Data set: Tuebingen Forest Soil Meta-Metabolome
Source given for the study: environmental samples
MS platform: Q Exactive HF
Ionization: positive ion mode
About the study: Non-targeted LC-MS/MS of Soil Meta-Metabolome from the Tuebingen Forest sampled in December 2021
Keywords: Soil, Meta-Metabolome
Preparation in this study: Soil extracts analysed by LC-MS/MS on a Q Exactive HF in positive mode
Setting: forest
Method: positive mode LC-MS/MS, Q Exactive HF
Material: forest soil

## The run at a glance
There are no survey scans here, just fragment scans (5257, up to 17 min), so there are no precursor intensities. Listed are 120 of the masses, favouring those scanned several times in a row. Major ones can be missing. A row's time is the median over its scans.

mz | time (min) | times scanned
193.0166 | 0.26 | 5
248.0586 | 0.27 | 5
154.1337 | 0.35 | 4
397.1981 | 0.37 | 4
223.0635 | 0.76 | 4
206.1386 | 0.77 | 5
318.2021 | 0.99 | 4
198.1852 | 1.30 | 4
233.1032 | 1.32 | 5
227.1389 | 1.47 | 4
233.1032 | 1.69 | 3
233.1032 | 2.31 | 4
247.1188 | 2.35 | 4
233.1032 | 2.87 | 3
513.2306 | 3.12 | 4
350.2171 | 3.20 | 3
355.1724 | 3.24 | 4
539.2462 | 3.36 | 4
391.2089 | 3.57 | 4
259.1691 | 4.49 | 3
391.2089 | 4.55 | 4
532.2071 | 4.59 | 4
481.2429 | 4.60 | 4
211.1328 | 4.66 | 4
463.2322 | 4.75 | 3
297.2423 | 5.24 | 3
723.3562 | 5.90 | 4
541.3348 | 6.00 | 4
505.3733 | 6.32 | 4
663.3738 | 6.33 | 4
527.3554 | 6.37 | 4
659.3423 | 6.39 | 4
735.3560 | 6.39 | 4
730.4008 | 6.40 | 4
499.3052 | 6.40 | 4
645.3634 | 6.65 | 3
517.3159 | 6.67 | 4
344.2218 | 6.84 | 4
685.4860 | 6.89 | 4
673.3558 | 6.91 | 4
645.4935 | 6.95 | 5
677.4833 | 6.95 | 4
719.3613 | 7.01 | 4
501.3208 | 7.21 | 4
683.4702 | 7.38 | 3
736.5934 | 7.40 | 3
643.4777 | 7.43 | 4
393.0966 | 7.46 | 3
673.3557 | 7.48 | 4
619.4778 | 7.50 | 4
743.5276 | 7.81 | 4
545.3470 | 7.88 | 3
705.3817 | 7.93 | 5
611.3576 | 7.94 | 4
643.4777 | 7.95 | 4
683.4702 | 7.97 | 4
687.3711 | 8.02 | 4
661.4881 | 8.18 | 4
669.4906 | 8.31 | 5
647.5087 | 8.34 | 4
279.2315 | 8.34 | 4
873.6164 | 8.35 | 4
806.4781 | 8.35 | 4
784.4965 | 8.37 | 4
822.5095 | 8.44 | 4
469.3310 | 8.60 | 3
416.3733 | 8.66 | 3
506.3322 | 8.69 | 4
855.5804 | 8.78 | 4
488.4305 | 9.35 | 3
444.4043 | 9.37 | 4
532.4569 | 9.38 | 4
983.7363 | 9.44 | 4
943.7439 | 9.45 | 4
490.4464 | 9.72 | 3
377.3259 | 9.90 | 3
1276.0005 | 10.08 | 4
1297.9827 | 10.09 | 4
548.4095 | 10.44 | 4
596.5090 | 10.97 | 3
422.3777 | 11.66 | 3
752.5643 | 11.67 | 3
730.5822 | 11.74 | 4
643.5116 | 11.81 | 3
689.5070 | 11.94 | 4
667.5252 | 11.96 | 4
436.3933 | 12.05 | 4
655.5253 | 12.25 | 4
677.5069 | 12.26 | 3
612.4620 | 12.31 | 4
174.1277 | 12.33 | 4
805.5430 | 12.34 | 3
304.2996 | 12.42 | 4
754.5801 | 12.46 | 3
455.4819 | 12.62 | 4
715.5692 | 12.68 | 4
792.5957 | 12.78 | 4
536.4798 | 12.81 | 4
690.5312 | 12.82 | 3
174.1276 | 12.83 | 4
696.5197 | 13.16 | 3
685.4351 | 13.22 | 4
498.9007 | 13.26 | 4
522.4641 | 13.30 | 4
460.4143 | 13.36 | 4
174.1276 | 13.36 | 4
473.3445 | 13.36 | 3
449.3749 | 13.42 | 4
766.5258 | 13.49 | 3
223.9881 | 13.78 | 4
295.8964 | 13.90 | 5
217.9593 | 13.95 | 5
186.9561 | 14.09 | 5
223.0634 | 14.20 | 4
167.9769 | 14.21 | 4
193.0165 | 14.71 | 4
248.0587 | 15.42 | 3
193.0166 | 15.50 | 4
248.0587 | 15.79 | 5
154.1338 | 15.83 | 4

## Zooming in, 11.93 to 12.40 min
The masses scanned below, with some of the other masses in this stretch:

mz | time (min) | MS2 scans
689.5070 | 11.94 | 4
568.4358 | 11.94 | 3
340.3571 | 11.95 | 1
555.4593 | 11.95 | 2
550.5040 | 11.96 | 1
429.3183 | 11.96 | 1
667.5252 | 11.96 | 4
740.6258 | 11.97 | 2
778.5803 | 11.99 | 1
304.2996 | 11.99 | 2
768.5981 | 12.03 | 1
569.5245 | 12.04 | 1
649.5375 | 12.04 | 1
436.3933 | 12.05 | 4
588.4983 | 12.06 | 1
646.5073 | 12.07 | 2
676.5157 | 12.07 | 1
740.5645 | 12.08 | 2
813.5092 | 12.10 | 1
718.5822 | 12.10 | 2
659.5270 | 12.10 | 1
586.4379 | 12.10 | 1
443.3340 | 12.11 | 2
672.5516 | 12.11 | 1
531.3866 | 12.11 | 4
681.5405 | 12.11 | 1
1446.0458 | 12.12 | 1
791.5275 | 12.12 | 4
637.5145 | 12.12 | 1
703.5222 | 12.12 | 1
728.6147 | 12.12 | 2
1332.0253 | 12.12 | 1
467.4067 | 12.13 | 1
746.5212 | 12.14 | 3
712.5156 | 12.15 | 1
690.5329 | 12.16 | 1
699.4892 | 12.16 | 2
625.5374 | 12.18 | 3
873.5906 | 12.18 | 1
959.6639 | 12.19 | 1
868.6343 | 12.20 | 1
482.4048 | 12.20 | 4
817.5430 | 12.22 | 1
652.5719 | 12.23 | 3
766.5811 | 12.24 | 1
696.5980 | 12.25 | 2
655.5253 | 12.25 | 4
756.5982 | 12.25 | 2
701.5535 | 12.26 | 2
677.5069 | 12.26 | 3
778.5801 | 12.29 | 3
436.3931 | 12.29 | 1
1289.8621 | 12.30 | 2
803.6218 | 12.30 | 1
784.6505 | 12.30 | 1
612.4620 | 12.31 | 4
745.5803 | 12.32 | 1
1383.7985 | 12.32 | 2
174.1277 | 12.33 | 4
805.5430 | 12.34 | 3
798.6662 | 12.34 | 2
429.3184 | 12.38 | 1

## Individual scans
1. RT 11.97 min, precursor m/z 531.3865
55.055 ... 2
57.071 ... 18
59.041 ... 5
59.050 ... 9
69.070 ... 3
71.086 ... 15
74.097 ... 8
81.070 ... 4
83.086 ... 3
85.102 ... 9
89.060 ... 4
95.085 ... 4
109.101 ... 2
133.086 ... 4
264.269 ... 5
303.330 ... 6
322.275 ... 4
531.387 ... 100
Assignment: Ion C27H56NaO8+, likely [M+Na]+ of C27H56O8; structure open. This ion alone may not settle the call. Estimated probability 0.90.
Peak assignments: 55.055: C4H7+; 57.071: C4H9+; 59.050: C3H7O+; 69.070: C5H9+; 71.086: C5H11+; 81.070: C6H9+; 83.086: C6H11+; 85.102: C6H13+; 95.085: C7H11+; 109.101: C8H13+; 531.387: C27H56NaO8+ precursor

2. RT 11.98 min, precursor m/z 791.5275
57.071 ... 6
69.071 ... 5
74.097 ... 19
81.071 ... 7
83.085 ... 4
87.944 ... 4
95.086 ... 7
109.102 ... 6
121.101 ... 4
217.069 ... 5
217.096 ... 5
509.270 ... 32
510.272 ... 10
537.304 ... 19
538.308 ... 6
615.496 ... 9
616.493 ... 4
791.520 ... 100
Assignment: Neutral losses: C6H8O6 to 615.496. By mass alone: 109.102 C8H13+, 95.086 C7H11+, 83.085 C6H11+, 74.097 C4H12N+.

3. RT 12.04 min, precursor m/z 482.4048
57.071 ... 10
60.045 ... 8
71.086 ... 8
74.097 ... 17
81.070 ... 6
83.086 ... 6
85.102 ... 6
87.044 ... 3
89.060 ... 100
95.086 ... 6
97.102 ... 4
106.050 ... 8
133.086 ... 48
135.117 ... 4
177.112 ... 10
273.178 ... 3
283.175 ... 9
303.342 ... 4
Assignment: Ion C25H56NO7+, likely [M+NH4]+ of C25H52O7; structure open. Estimated probability 0.91. Class: Organooxygen compounds.
Peak assignments: 57.071: C4H9+; 71.086: C5H11+; 81.070: C6H9+; 83.086: C6H11+; 85.102: C6H13+; 95.086: C7H11+; 97.102: C7H13+; 283.175: C12H27O7+
Chance of each structure for C25H52O7 [M+NH4]+: CCCCCCCCCCCCCOCCOCCOCCOCCOCCOCCO 21%; CCCCCCCCCCCC(C)OCCOCCOCCOCCOCCOCCO (in silico) 12%; CC(C)CCCCCCCCCCOCCOCCOCCOCCOCCOCCO 3%; not listed 64%

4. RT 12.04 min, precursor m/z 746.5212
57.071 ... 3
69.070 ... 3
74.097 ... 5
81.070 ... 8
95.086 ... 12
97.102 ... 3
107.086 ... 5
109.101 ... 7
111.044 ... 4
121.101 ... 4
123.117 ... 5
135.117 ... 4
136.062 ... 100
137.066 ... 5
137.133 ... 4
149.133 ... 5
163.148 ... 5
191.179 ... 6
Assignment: By mass alone: 163.148 C12H19+, 136.062 C5H6N5+, 109.101 C8H13+, 95.086 C7H11+. Possible markers: 136.062 (protonated adenine).

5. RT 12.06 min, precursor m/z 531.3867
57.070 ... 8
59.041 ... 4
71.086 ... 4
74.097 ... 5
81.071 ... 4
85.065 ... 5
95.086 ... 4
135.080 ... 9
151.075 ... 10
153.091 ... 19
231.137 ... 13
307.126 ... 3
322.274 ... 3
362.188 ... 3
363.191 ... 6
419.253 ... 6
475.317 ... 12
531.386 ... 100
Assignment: Ion C27H56NaO8+, likely [M+Na]+ of C27H56O8; structure open. Estimated probability 0.91. Class: Organooxygen compounds. This ion alone may not settle the call.
Peak assignments: 57.070: C4H9+; 71.086: C5H11+; 81.071: C6H9+; 85.065: C5H9O+; 95.086: C7H11+; 135.080: C9H11O+; 151.075: C9H11O2+; 153.091: C9H13O2+; 231.137: C15H19O2+; 531.386: C27H56NaO8+ precursor

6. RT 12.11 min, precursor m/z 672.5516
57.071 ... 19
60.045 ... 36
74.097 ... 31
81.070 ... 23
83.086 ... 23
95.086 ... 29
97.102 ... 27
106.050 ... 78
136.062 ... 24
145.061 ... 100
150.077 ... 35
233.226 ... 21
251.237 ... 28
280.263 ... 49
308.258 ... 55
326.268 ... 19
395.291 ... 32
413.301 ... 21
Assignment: Tentatively CC(C)CCCCCCCCCCCC(=O)OC(CCCCCCCCCCCC(C)C)CC(=O)NCC(=O)NC(CO)C(=O)O or a related isomer (C37H70N2O7, [M+NH4]+). Estimated probability 0.52. Class: Carboxylic acids and derivatives.
Peak assignments: 57.071: C4H9+; 60.045: C2H6NO+; 74.097: C4H12N+; 81.070: C6H9+; 83.086: C6H11+; 95.086: C7H11+; 97.102: C7H13+; 106.050: C3H8NO3+; 145.061: C5H9N2O3+; 233.226: C17H29+; 251.237: C17H31O+; 280.263: C18H34NO+; 308.258: C19H34NO2+; 413.301: C22H41N2O5+
Chance of each structure for C37H70N2O7 [M+NH4]+: CC(C)CCCCCCCCCCCC(=O)OC(CCCCCCCCCCCC(C)C)CC(=O)NCC(=O)NC(CO)C(=O)O 20%; not listed 80%

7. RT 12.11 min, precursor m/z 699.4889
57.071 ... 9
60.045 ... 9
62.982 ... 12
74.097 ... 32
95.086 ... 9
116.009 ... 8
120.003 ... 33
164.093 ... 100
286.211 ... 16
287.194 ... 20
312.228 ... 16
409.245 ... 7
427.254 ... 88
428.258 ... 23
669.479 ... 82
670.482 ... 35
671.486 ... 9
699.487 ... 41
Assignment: Comes out with scan 6, and the two masses fit one molecule, C37H70N2O7, as [M+NH4]+ there and [M+2Na-H]+ here. From this scan alone: Neutral losses: CH2O to 669.479. By mass alone: 164.093 C7H10N5+, 95.086 C7H11+.

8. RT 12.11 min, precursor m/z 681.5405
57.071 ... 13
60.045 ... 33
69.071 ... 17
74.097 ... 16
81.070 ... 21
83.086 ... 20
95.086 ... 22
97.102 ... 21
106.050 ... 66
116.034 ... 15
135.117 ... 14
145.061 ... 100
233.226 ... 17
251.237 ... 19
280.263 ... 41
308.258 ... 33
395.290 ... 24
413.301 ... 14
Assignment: Ion C39H73N2O7+, likely [M+H]+ of C39H72N2O7; structure open. Estimated probability 0.97.
Peak assignments: 57.071: C4H9+; 60.045: C2H6NO+; 69.071: C5H9+; 74.097: C4H12N+; 81.070: C6H9+; 83.086: C6H11+; 95.086: C7H11+; 97.102: C7H13+; 106.050: C3H8NO3+; 116.034: C4H6NO3+; 145.061: C5H9N2O3+; 233.226: C17H29+; 251.237: C17H31O+; 280.263: C18H34NO+; 308.258: C19H34NO2+; 395.290: C22H39N2O4+; 413.301: C22H41N2O5+
Chance of each structure for C39H72N2O7 [M+H]+: CCCCCCCC=CCCCCCCCC(=O)OC(CCCCCCCC)CCCCCCCC(=O)NCC(=O)NC(CO)C(=O)O 44%; not listed 56%

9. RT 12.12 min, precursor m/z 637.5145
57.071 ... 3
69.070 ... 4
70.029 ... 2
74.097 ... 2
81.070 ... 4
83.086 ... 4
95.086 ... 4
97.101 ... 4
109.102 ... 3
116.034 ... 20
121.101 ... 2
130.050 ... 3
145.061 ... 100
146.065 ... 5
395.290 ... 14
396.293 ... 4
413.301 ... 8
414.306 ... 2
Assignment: Composition C37H69N2O6+; not identified further. This ion alone may not settle the call. Estimated probability 0.94.
Peak assignments: 69.070: C5H9+; 81.070: C6H9+; 83.086: C6H11+; 116.034: C4H6NO3+; 145.061: C5H9N2O3+; 395.290: C22H39N2O4+; 413.301: C22H41N2O5+

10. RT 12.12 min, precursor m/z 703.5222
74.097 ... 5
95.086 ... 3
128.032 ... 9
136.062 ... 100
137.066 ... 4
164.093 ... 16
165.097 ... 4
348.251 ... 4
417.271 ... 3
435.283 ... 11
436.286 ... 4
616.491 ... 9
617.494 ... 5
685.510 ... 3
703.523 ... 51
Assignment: Elutes with scan 8, and the two masses fit one molecule, C39H72N2O7, as [M+H]+ there and [M+Na]+ here. Tentatively CCCCCCCC=CCCCCCCCC(=O)OC(CCCCCCCC)CCCCCCCC(=O)NCC(=O)NC(CO)C(=O)O or a related isomer (C39H72N2O7, [M+Na]+). Estimated probability 0.52. Class: Carboxylic acids and derivatives. This ion alone may not settle the call.
Peak assignments: 74.097: C4H12N+; 128.032: C3H7NNaO3+; 348.251: C19H35NNaO3+; 435.283: C22H40N2NaO5+; 616.491: C36H67NNaO5+ loss of C3H5NO2; 703.523: C39H72N2NaO7+ precursor

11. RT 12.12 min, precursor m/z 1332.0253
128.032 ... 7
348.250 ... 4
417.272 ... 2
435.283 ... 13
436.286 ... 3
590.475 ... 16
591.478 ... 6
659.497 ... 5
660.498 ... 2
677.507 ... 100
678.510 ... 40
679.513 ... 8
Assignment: Appears at about the same time as scan 6, and together they fit one molecule, C37H70N2O7, as [M+NH4]+ there and [2M+Na]+ here. The ion is then C74H140N4NaO14+.

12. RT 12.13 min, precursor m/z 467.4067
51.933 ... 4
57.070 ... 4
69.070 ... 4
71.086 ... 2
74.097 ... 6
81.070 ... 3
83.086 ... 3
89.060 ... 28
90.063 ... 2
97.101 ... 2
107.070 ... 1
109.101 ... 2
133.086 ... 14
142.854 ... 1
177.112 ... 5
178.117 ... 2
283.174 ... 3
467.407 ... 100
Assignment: By mass alone: 109.101 C8H13+, 107.070 C4H11O3+, 97.101 C7H13+, 89.060 C4H9O2+, 83.086 C6H11+, 74.097 C4H12N+, 71.086 C5H11+, 69.070 C5H9+. Possible markers: 89.060 (polyethylene glycol unit).

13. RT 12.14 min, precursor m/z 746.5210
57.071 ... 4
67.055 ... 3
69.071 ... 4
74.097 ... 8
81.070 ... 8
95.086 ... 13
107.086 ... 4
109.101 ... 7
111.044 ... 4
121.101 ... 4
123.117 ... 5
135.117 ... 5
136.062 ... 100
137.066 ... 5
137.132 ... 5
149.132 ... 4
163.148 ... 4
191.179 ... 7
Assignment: By mass alone: 137.132 C10H17+, 136.062 C5H6N5+, 109.101 C8H13+, 95.086 C7H11+, 81.070 C6H9+, 74.097 C4H12N+. Possible markers: 136.062 (protonated adenine).

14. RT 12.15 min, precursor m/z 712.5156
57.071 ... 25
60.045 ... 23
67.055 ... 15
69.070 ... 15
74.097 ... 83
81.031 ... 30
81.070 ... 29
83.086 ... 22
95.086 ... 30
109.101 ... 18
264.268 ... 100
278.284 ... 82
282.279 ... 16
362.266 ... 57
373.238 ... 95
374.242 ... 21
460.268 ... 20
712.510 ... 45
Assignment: By mass alone: 109.101 C8H13+, 95.086 C7H11+, 83.086 C6H11+, 81.070 C6H9+, 69.070 C5H9+.

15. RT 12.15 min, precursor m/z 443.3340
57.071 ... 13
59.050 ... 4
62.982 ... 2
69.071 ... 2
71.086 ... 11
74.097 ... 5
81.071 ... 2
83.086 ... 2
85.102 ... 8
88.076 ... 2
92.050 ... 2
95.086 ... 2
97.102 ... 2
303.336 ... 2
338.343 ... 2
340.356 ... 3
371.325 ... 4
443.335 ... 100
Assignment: Ion C23H48NaO6+, likely [M+Na]+ of C23H48O6; structure open. Estimated probability 0.88. Class: Organooxygen compounds. This ion alone may not settle the call.
Peak assignments: 57.071: C4H9+; 59.050: C3H7O+; 69.071: C5H9+; 71.086: C5H11+; 81.071: C6H9+; 83.086: C6H11+; 85.102: C6H13+; 95.086: C7H11+; 97.102: C7H13+; 443.335: C23H48NaO6+ precursor

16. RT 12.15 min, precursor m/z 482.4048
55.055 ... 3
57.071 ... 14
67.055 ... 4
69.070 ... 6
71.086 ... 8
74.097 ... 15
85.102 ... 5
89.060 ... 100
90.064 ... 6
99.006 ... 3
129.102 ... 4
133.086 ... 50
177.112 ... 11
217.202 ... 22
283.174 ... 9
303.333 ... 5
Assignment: Ion C25H56NO7+, likely [M+NH4]+ of C25H52O7; structure open. Estimated probability 0.92. Class: Organooxygen compounds.
Peak assignments: 57.071: C4H9+; 69.070: C5H9+; 71.086: C5H11+; 85.102: C6H13+; 283.174: C12H27O7+
Chance of each structure for C25H52O7 [M+NH4]+: CCCCCCCCCCCCCOCCOCCOCCOCCOCCOCCO 21%; CCCCCCCCCCCC(C)OCCOCCOCCOCCOCCOCCO (in silico) 12%; CC(C)CCCCCCCCCCOCCOCCOCCOCCOCCOCCO 3%; not listed 64%

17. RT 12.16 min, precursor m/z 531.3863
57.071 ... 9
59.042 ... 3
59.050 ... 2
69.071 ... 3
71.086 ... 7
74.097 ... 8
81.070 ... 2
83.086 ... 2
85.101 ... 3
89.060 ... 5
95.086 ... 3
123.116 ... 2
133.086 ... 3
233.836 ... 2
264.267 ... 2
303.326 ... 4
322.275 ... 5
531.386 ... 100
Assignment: Ion C27H56NaO8+, likely [M+Na]+ of C27H56O8; structure open. Estimated probability 0.91. Class: Organooxygen compounds. This ion alone may not settle the call.
Peak assignments: 57.071: C4H9+; 59.050: C3H7O+; 69.071: C5H9+; 71.086: C5H11+; 81.070: C6H9+; 83.086: C6H11+; 85.101: C6H13+; 95.086: C7H11+; 531.386: C27H56NaO8+ precursor

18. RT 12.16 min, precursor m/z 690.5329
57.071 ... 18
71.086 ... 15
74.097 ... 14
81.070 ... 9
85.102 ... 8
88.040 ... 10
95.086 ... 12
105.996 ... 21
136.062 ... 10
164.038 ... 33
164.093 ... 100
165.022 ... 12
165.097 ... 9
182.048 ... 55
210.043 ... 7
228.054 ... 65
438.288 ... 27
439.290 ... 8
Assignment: By mass alone: 164.093 C7H10N5+, 136.062 C5H6N5+, 95.086 C7H11+, 88.040 C3H6NO2+, 81.070 C6H9+.

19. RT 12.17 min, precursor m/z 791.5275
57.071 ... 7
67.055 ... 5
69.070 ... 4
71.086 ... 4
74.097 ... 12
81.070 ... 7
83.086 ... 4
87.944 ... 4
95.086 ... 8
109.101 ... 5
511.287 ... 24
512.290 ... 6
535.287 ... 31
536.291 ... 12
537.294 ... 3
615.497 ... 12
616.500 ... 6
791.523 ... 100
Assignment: Neutral losses: C6H8O6 to 615.497. By mass alone: 109.101 C8H13+, 95.086 C7H11+, 83.086 C6H11+, 71.086 C5H11+, 69.070 C5H9+.

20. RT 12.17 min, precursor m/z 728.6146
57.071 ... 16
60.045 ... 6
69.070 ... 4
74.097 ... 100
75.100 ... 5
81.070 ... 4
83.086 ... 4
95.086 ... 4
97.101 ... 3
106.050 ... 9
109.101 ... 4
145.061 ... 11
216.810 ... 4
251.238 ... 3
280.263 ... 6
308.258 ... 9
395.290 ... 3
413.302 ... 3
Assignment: By mass alone: 145.061 C5H9N2O3+, 106.050 C3H8NO3+.

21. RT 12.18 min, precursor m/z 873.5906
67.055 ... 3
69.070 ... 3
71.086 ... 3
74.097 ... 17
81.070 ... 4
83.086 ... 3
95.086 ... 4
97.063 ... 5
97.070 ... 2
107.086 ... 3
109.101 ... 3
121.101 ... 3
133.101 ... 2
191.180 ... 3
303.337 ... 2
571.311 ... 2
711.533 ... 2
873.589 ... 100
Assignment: By mass alone: 109.101 C8H13+, 107.086 C8H11+, 95.086 C7H11+, 83.086 C6H11+, 81.070 C6H9+, 71.086 C5H11+, 69.070 C5H9+, 67.055 C5H7+.

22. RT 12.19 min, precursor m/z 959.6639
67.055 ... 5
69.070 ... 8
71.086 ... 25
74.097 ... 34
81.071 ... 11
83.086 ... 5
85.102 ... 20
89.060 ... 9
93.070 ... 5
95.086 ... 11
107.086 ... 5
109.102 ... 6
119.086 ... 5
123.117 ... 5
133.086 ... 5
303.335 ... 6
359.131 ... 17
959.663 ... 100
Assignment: By mass alone: 119.086 C9H11+, 109.102 C8H13+, 107.086 C8H11+, 95.086 C7H11+, 93.070 C7H9+, 83.086 C6H11+, 69.070 C5H9+.

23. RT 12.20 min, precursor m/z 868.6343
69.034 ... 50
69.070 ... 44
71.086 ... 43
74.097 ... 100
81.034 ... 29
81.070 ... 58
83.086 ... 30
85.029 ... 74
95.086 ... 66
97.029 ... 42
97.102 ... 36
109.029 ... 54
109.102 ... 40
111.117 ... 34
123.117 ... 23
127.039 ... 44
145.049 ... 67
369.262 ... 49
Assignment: By mass alone: 145.049 C6H9O4+, 127.039 C6H7O3+, 111.117 C8H15+, 109.102 C8H13+, 109.029 C6H5O2+, 97.102 C7H13+, 97.029 C5H5O2+, 95.086 C7H11+, 85.029 C4H5O2+, 83.086 C6H11+, 81.034 C5H5O+, 69.070 C5H9+.

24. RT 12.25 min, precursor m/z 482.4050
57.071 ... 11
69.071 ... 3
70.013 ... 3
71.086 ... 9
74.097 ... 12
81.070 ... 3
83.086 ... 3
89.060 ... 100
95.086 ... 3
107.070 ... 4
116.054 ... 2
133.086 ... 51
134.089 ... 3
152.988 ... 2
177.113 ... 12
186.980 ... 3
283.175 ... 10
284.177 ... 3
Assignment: Ion C25H56NO7+, likely [M+NH4]+ of C25H52O7; structure open. Estimated probability 0.93. Class: Organooxygen compounds.
Peak assignments: 57.071: C4H9+; 71.086: C5H11+; 283.175: C12H27O7+
Chance of each structure for C25H52O7 [M+NH4]+: CCCCCCCCCCCCCOCCOCCOCCOCCOCCOCCO 21%; CCCCCCCCCCCC(C)OCCOCCOCCOCCOCCOCCO (in silico) 12%; CC(C)CCCCCCCCCCOCCOCCOCCOCCOCCOCCO 3%; not listed 64%

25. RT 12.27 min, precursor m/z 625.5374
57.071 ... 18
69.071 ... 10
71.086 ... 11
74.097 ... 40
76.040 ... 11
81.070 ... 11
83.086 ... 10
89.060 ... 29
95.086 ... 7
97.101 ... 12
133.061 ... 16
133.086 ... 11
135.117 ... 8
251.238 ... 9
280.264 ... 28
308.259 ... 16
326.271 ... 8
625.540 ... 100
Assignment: By mass alone: 97.101 C7H13+, 89.060 C4H9O2+, 83.086 C6H11+, 81.070 C6H9+. Possible markers: 89.060 (polyethylene glycol unit).

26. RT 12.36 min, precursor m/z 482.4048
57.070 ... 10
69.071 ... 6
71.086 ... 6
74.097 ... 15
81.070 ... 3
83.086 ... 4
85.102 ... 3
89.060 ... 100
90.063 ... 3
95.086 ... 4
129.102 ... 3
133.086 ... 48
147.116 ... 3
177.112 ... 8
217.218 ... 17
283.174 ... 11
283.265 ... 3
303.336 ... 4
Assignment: Ion C25H56NO7+, likely [M+NH4]+ of C25H52O7; structure open. Estimated probability 0.92.
Peak assignments: 57.070: C4H9+; 69.071: C5H9+; 71.086: C5H11+
Chance of each structure for C25H52O7 [M+NH4]+: CCCCCCCCCCCCCOCCOCCOCCOCCOCCOCCO 21%; CCCCCCCCCCCC(C)OCCOCCOCCOCCOCCOCCO (in silico) 12%; CC(C)CCCCCCCCCCOCCOCCOCCOCCOCCOCCO 3%; not listed 64%

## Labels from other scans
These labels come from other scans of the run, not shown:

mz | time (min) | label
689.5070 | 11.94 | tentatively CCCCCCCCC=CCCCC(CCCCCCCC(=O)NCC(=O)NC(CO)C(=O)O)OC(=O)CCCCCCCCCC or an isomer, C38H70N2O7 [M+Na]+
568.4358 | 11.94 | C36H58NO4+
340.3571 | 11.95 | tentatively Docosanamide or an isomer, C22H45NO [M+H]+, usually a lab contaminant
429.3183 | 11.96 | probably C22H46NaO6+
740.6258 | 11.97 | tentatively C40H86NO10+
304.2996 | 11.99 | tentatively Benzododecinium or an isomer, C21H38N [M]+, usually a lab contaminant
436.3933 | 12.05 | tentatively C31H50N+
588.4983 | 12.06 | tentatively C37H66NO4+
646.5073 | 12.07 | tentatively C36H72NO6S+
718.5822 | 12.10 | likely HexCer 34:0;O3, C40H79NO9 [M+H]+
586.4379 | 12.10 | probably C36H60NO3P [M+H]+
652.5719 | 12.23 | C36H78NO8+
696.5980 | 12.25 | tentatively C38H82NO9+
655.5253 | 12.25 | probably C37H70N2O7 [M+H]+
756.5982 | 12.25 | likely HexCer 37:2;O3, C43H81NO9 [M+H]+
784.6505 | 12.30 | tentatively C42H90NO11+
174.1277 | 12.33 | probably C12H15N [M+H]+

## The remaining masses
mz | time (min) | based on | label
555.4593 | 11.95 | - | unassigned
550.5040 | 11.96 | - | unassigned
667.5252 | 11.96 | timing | probably [M+H]+ of the molecule that gives 689.5070 (C38H70N2O7)
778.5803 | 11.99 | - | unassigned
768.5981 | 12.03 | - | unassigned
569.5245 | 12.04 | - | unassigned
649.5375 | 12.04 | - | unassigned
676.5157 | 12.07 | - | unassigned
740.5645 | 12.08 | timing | probably [M+Na]+ of the molecule that gives 718.5822 (likely HexCer 34:0;O3)
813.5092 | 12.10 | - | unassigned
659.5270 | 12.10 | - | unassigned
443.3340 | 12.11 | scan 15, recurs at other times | probably C23H48O6 [M+Na]+ (perhaps background, or a peak's tail)
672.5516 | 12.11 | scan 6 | tentatively CC(C)CCCCCCCCCCCC(=O)OC(CCCCCCCCCCCC(C)C)CC(=O)NCC(=O)NC(CO)C(=O)O or an isomer, C37H70N2O7 [M+NH4]+
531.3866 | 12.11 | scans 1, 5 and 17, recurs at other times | probably C27H56O8 [M+Na]+ (perhaps background, or a peak's tail)
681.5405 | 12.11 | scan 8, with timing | probably [M+H]+ of the molecule that gives 703.5222 (C39H72N2O7)
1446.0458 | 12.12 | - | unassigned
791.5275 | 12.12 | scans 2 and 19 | unassigned
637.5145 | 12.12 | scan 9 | probably C37H69N2O6+
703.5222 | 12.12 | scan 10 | tentatively CCCCCCCC=CCCCCCCCC(=O)OC(CCCCCCCC)CCCCCCCC(=O)NCC(=O)NC(CO)C(=O)O or an isomer, C39H72N2O7 [M+Na]+
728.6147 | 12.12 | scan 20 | unassigned
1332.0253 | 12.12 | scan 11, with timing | probably [2M+Na]+ of the molecule that gives 672.5516 (C37H70N2O7)
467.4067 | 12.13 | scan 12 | unassigned
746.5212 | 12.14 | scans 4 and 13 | unassigned
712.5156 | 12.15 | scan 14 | unassigned
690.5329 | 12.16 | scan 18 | unassigned
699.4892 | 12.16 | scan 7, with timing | probably [M+2Na-H]+ of the molecule that gives 672.5516 (C37H70N2O7)
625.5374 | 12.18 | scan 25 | unassigned
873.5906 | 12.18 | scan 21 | unassigned
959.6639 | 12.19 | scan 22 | unassigned
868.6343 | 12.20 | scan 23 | unassigned
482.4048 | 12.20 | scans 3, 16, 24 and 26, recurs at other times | probably C25H52O7 [M+NH4]+ (perhaps background, or a peak's tail)
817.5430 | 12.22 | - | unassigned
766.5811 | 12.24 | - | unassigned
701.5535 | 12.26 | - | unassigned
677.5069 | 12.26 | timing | probably [M+Na]+ of the molecule that gives 655.5253 (C37H70N2O7)
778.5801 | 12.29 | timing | probably [M+Na]+ of the molecule that gives 756.5982 (likely HexCer 37:2;O3)
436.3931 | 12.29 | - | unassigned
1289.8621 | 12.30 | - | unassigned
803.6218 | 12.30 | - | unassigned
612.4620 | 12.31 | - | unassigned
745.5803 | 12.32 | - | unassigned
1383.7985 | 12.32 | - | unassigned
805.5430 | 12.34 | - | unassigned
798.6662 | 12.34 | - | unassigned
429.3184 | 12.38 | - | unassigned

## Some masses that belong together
- At 11.94 min, 2 masses probably come from one molecule, tentatively CCCCCCCCC=CCCCC(CCCCCCCC(=O)NCC(=O)NC(CO)C(=O)O)OC(=O)CCCCCCCCCC or an isomer (C38H70N2O7): 689.5070 [M+Na]+ and 667.5252 [M+H]+.
- At 12.10 min, 2 masses probably come from one molecule, likely HexCer 34:0;O3 (C40H79NO9): 718.5822 [M+H]+ and 740.5645 [M+Na]+.
- At 12.11 min, 3 masses probably come from one molecule, tentatively CC(C)CCCCCCCCCCCC(=O)OC(CCCCCCCCCCCC(C)C)CC(=O)NCC(=O)NC(CO)C(=O)O or an isomer (C37H70N2O7): 672.5516 [M+NH4]+, 699.4892 [M+2Na-H]+ and 1332.0253 [2M+Na]+.
- At 12.12 min, 2 masses probably come from one molecule, tentatively CCCCCCCC=CCCCCCCCC(=O)OC(CCCCCCCC)CCCCCCCC(=O)NCC(=O)NC(CO)C(=O)O or an isomer (C39H72N2O7): 703.5222 [M+Na]+ and 681.5405 [M+H]+.
- At 12.25 min, 2 masses probably come from one molecule, C37H70N2O7: 655.5253 [M+H]+ and 677.5069 [M+Na]+.
- At 12.25 min, 2 masses probably come from one molecule, likely HexCer 37:2;O3 (C43H81NO9): 756.5982 [M+H]+ and 778.5801 [M+Na]+.